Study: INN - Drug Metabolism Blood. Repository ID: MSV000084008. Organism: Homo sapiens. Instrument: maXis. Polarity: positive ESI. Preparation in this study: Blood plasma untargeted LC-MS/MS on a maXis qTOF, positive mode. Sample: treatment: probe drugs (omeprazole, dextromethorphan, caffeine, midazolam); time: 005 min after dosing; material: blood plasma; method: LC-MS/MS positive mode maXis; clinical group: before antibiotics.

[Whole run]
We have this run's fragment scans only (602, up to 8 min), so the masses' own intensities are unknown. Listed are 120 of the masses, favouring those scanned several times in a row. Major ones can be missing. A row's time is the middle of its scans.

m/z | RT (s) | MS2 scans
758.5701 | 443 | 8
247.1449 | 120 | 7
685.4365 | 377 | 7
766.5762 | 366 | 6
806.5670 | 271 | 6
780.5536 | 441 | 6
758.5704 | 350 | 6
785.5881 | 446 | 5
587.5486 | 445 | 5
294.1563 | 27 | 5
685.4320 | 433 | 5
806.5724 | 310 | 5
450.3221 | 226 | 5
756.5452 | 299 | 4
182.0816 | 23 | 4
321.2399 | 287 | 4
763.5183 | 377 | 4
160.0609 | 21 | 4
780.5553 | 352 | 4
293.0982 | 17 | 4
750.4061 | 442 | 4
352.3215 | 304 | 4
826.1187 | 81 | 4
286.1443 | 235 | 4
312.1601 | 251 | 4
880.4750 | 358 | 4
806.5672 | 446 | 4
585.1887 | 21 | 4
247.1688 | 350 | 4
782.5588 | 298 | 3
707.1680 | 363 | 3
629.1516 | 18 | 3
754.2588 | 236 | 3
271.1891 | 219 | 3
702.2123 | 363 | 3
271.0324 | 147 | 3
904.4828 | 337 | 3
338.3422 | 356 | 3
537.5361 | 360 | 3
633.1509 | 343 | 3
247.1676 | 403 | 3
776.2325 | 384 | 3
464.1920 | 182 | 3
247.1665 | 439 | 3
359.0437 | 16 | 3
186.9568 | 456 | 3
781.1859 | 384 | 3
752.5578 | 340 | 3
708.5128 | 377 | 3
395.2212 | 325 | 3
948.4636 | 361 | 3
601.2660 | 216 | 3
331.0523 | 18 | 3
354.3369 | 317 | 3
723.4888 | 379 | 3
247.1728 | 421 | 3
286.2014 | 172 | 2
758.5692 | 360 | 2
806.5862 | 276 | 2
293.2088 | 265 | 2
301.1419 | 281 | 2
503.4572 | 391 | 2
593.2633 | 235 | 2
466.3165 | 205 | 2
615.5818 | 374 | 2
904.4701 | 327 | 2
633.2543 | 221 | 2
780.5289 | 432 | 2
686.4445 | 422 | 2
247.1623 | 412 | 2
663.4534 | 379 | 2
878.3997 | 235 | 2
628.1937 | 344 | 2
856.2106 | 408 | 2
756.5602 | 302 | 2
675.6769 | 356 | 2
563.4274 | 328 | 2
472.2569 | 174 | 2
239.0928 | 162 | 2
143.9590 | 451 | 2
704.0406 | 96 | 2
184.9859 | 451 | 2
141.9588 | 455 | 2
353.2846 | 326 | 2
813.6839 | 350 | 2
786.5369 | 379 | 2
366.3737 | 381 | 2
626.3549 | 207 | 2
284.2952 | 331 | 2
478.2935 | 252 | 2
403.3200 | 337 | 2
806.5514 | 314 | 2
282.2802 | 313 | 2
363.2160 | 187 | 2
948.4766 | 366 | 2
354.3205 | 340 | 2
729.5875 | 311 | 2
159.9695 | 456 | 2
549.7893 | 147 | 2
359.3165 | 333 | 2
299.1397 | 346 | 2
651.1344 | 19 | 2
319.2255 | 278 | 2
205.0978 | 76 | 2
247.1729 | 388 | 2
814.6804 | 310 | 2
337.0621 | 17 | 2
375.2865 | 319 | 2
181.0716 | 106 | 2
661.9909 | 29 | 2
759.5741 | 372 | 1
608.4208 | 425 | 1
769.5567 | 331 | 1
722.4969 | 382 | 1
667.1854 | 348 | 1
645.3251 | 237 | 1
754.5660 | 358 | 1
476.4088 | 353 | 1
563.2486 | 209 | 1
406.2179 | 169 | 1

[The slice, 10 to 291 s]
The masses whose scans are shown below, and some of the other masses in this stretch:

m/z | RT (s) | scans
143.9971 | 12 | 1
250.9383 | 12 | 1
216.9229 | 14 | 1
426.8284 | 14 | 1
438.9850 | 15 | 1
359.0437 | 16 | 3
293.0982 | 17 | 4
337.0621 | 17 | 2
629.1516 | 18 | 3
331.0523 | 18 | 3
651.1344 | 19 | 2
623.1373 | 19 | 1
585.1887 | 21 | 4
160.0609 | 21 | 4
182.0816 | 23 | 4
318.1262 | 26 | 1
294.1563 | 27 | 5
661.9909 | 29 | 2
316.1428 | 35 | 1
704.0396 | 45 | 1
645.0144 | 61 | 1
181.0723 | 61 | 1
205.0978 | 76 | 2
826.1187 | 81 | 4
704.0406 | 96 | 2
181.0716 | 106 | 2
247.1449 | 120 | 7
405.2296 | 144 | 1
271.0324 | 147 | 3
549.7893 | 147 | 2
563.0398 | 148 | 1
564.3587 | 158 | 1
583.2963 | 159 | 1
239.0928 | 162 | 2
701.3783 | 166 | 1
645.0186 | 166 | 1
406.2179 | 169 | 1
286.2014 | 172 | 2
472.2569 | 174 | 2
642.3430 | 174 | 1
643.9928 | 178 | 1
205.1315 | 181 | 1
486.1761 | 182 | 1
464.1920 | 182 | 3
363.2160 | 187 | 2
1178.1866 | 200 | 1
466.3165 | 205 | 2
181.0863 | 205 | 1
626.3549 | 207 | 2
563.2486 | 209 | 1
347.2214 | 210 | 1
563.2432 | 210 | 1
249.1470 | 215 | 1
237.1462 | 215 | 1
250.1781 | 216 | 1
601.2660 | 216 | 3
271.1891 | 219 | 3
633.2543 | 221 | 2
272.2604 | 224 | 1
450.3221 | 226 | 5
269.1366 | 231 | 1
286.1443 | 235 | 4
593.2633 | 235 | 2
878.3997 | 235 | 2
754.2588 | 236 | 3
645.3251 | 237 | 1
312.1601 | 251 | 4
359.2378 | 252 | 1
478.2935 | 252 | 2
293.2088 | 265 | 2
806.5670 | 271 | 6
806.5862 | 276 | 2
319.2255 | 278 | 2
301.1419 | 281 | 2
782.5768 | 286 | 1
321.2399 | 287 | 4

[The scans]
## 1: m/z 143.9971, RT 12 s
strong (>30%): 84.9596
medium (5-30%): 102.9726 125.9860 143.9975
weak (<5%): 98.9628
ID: Likely inorganic or metal-containing ion.

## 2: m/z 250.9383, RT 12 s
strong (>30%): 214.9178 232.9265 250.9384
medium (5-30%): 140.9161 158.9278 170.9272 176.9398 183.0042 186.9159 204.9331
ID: Likely inorganic or metal-containing ion.

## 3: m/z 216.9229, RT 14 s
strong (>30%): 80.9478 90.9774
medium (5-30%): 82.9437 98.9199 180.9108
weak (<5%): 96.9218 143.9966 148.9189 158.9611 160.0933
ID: Probably not a sample metabolite as such: salt cluster ion, C2O2ClF3Na3+.

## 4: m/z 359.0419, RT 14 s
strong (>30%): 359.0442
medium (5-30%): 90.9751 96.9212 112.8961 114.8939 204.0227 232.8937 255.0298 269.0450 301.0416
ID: No annotation.

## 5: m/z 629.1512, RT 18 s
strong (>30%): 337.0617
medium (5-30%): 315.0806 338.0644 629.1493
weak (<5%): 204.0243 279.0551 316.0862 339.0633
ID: Candidate ion formulas, none certain: C30H29O15+, score 0.34.

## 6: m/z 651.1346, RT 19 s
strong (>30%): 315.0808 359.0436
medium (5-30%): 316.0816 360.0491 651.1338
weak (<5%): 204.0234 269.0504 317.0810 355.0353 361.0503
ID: Candidate ion formulas, none certain: C32H27O15+, score 0.33.

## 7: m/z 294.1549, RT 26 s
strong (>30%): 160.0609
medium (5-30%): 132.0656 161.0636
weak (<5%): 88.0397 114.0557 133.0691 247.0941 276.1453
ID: C12H24NO7+; most likely C12H23NO7 as [M+H]+. No structure assigned.
Annotated peaks: 132.0656 = C5H10NO3+; 160.0609 = C6H10NO4+

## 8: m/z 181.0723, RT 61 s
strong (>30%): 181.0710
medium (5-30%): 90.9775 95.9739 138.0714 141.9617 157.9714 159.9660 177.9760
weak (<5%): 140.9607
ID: The ion is C7H9N4O2+. A better scan would help confirm this.

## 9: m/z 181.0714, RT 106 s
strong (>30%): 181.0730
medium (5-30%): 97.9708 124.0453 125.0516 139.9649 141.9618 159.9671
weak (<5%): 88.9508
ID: The ion is C7H9N4O2+. A better scan would help confirm this.

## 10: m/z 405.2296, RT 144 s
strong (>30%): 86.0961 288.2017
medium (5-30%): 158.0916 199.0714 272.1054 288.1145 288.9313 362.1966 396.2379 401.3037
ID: Fragments with one fitting formula: 86.0961 C5H12N+. Possible markers: 86.0961 (leucine or isoleucine immonium).

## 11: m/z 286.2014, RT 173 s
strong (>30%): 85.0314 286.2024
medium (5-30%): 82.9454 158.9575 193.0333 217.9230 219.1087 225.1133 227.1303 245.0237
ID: Tentative composition C15H28NO4+.

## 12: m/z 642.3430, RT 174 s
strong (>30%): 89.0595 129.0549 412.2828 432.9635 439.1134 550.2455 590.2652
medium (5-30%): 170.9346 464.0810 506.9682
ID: Fragments with one fitting formula: 89.0595 C4H9O2+. Possible markers: 89.0595 (polyethylene glycol unit).

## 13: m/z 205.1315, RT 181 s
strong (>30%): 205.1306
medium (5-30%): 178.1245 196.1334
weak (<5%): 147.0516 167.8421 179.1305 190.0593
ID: The ion is C10H18N2NaO+. A better scan would help confirm this.

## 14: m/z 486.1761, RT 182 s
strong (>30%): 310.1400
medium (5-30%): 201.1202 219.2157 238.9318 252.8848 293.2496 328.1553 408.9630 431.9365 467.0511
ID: C23H29NNaO9+; most likely C23H29NO9 as [M+Na]+. No structure assigned. Likely class: Organooxygen compounds. Another ion of the same compound would help confirm this.
Annotated peaks: 310.1400 = C17H21NNaO3+

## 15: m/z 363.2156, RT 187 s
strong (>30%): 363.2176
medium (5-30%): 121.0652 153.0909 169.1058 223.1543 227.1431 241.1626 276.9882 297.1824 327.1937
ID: Tentative composition C21H31O5+.

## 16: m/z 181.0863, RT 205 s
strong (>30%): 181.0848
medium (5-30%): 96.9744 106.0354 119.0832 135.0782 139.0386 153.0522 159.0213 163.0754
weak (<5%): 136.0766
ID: C10H13O3+; most likely C10H12O3 as [M+H]+. No structure assigned.

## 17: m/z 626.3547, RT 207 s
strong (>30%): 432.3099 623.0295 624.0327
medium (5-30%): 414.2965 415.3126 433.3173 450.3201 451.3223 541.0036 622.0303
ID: C32H52NO11+; most likely C32H51NO11 as [M+H]+. No structure assigned. Much of the strong signal is not assigned to this ion.

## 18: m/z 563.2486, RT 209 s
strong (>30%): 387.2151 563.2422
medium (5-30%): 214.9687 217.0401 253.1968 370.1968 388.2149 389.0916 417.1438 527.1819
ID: The ion is C27H40NaO11+. A better scan would help confirm this.
Annotated peaks: 253.1968 = C19H25+; 387.2151 = C21H32NaO5+; 417.1438 = C18H25O11+; 563.2422 = C27H40NaO11+ precursor

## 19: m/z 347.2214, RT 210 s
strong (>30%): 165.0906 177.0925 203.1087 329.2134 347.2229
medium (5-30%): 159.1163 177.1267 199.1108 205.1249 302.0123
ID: The ion is C21H31O4+.
Possible structures for C21H30O4 [M+H]+ (probability): CCOC(=O)C(C)=CCCC1(C)CCc2c(C)c(O)c(C)c(C)c2O1: 0.19; 7'-carboxy-alpha-tocotrienol, CC(=CCCC1(C)CCc2c(C)c(O)c(C)c(C)c2O1)CCC(=O)O: 0.15; none of these: 0.66
Annotated peaks: 159.1163 = C12H15+; 165.0906 = C10H13O2+; 177.0925 = C11H13O2+; 177.1267 = C12H17O+; 199.1108 = C14H15O+; 203.1087 = C13H15O2+; 329.2134 = C21H29O3+ (loss of H2O); 347.2229 = C21H31O4+ precursor

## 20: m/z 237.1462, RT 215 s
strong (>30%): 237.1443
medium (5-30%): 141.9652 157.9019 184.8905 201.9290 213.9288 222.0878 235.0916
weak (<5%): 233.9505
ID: Tentative composition C12H22NaO3+. Another ion of the same compound would help confirm this.

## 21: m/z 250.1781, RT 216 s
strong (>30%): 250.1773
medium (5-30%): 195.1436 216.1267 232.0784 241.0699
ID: Tentative composition C15H24NO2+. A better scan would help confirm this.

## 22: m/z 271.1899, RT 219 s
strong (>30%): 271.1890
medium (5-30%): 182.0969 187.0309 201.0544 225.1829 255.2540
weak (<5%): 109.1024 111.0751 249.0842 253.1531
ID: Losses from the precursor: CH2O2 to 225.1829. Fragments with one fitting formula: 109.1024 C8H13+.

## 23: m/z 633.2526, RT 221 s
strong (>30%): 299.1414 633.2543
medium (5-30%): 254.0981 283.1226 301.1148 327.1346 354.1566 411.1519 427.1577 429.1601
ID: Tentative composition C33H37N4O9+. The call may need more than this one scan.

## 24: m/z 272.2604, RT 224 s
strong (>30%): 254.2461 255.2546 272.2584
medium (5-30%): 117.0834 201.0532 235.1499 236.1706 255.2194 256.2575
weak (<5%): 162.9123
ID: The ion is C16H34NO2+. A better scan would help confirm this.
Possible structures for C16H33NO2 [M+H]+ (probability): 3-dehydrohexadecasphinganine, CCCCCCCCCCCCCC(=O)C(N)CO: 0.13; none of these: 0.87
Annotated peaks: 254.2461 = C16H32NO+ (loss of H2O); 272.2584 = C16H34NO2+ precursor

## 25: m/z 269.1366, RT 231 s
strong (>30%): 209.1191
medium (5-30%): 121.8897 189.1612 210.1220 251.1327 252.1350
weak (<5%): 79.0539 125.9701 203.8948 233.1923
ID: Tentative composition C14H21O5+. Another ion of the same compound would help confirm this.
Annotated peaks: 79.0539 = C6H7+; 209.1191 = C12H17O3+ (loss of C2H4O2)

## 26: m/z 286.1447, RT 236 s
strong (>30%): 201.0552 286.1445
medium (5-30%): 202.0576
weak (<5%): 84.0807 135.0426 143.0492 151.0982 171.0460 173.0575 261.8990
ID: Tentative: Piperine (C17H19NO3, [M+H]+), O=C(C=CC=Cc1ccc2c(c1)OCO2)N1CCCCC1, or a close isomer.
Annotated peaks: 84.0807 = C5H10N+; 135.0426 = C8H7O2+; 143.0492 = C10H7O+; 171.0460 = C11H7O2+; 201.0552 = C12H9O3+ (loss of C5H11N); 286.1445 = C17H20NO3+ precursor

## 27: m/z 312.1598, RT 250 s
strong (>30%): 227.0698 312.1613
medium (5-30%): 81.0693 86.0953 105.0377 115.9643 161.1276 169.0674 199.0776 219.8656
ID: The ion is C19H22NO3+.
Annotated peaks: 81.0693 = C6H9+; 86.0953 = C5H12N+; 199.0776 = C13H11O2+; 227.0698 = C14H11O3+ (loss of C5H11N); 312.1613 = C19H22NO3+ precursor

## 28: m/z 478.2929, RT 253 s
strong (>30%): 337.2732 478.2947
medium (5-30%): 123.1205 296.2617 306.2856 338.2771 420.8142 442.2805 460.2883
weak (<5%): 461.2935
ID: Fragments are those of a lysophosphatidylethanolamine. Mass fits LPE 18:2, C23H44NO7P, as [M+H]+.
Annotated peaks: 337.2732 = C21H37O3+; 478.2947 = C23H45NO7P+ precursor

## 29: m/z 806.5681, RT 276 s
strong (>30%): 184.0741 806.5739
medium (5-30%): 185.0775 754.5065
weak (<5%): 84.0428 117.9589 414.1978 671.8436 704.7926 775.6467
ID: Level 3: PC 38:6 | C46H80NO8P | [M+H]+. Only the total of carbons and double bonds is known.

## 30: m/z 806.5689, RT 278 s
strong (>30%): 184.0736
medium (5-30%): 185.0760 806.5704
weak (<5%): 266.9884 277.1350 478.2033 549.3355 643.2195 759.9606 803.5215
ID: PC 38:6, C46H80NO8P, [M+H]+; phosphatidylcholine by its class-specific fragments.

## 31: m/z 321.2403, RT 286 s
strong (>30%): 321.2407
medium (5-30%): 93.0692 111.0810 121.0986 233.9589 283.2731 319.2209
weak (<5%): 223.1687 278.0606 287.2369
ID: The ion is C20H33O3+. A better scan would help confirm this.

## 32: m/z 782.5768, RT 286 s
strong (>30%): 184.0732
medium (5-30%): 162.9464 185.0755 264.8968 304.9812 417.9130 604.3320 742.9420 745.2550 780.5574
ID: A weak lead: PC 36:4, C44H80NO8P, [M+H]+.
Annotated peaks: 184.0732 = C5H15NO4P+

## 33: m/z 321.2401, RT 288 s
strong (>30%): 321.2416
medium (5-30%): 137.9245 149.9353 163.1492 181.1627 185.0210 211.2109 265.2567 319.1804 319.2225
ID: Tentative composition C20H33O3+. A better scan would help confirm this.

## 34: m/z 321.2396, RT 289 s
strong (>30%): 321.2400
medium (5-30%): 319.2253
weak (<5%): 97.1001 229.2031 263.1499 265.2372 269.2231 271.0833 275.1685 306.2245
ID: Tentative composition C20H33O3+. A better scan would help confirm this.

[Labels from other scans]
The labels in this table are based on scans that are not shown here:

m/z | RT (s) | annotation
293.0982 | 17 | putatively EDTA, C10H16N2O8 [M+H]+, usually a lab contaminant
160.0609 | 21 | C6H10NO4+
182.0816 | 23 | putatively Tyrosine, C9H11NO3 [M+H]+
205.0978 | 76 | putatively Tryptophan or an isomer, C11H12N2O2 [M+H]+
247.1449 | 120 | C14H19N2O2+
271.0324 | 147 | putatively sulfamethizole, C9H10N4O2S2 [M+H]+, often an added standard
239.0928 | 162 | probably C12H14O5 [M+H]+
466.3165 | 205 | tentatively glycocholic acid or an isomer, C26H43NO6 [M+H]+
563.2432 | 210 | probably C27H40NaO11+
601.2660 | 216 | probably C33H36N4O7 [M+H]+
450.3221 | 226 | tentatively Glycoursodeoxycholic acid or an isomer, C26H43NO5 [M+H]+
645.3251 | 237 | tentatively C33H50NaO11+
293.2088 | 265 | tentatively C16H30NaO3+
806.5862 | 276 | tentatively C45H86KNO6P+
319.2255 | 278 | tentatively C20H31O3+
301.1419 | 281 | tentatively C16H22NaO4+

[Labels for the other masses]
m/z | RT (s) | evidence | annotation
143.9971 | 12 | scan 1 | probably an inorganic or metal-containing ion
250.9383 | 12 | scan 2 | probably an inorganic or metal-containing ion
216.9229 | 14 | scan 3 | probably a salt cluster ion
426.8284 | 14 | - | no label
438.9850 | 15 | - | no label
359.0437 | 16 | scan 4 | no label
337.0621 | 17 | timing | probably [M+2Na-H]+ of the molecule that gives 293.0982 (putatively EDTA), usually a lab contaminant
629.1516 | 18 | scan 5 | no label
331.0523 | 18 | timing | probably [M+K]+ of the molecule that gives 293.0982 (putatively EDTA), usually a lab contaminant
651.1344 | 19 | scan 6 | no label
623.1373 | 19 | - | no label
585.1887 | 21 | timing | probably [2M+H]+ of the molecule that gives 293.0982 (putatively EDTA), usually a lab contaminant
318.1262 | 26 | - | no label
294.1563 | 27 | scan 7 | probably C12H23NO7 [M+H]+
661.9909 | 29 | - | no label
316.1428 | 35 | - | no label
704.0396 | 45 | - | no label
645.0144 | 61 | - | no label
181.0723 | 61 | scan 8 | probably C7H9N4O2+
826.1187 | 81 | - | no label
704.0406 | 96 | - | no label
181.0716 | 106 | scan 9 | probably C7H9N4O2+
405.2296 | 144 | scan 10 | no label
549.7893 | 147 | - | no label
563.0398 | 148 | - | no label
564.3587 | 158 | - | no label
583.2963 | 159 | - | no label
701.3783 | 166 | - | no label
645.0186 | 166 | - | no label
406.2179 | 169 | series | probably an ethoxylated polymer, one of a series 44.026 Da apart in neutral mass
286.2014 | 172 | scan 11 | tentatively C15H28NO4+
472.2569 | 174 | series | probably an ethoxylated polymer, one of a series 44.026 Da apart in neutral mass
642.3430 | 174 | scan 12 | no label
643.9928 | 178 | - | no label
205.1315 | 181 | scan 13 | probably C10H18N2NaO+
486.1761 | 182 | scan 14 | probably C23H29NO9 [M+Na]+
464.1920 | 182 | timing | probably [M+H]+ of the molecule that gives 486.1761 (C23H29NO9)
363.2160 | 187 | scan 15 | tentatively C21H31O5+
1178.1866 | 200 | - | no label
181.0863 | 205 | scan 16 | probably C10H12O3 [M+H]+
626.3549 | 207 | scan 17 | probably C32H51NO11 [M+H]+ (the spectrum may be mixed)
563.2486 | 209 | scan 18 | probably C27H40NaO11+
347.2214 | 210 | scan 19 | C21H31O4+
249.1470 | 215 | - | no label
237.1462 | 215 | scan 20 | tentatively C12H22NaO3+
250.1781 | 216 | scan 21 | tentatively C15H24NO2+
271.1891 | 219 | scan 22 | no label
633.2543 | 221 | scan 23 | tentatively C33H37N4O9+
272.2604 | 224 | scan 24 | probably C16H34NO2+
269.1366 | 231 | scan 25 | tentatively C14H21O5+
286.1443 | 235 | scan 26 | tentatively Piperine or an isomer, C17H19NO3 [M+H]+
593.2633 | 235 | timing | probably [2M+Na]+ of the molecule that gives 286.1443 (tentatively Piperine or an isomer)
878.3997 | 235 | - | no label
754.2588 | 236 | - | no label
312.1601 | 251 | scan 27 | C19H22NO3+
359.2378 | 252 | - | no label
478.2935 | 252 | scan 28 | LPE 18:2, C23H44NO7P [M+H]+
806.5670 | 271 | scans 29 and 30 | PC 38:6, C46H80NO8P [M+H]+
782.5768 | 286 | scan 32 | tentatively PC 36:4, C44H80NO8P [M+H]+
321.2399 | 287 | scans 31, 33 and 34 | probably C20H33O3+

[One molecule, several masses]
- At 17 s, 4 masses probably come from one molecule, putatively EDTA (C10H16N2O8), usually a lab contaminant: 293.0982 [M+H]+, 331.0523 [M+K]+, 337.0621 [M+2Na-H]+ and 585.1887 [2M+H]+.
- At 182 s, 2 masses probably come from one molecule, C23H29NO9: 486.1761 [M+Na]+ and 464.1920 [M+H]+.
- At 235 s, 2 masses probably come from one molecule, tentatively Piperine or an isomer (C17H19NO3): 286.1443 [M+H]+ and 593.2633 [2M+Na]+.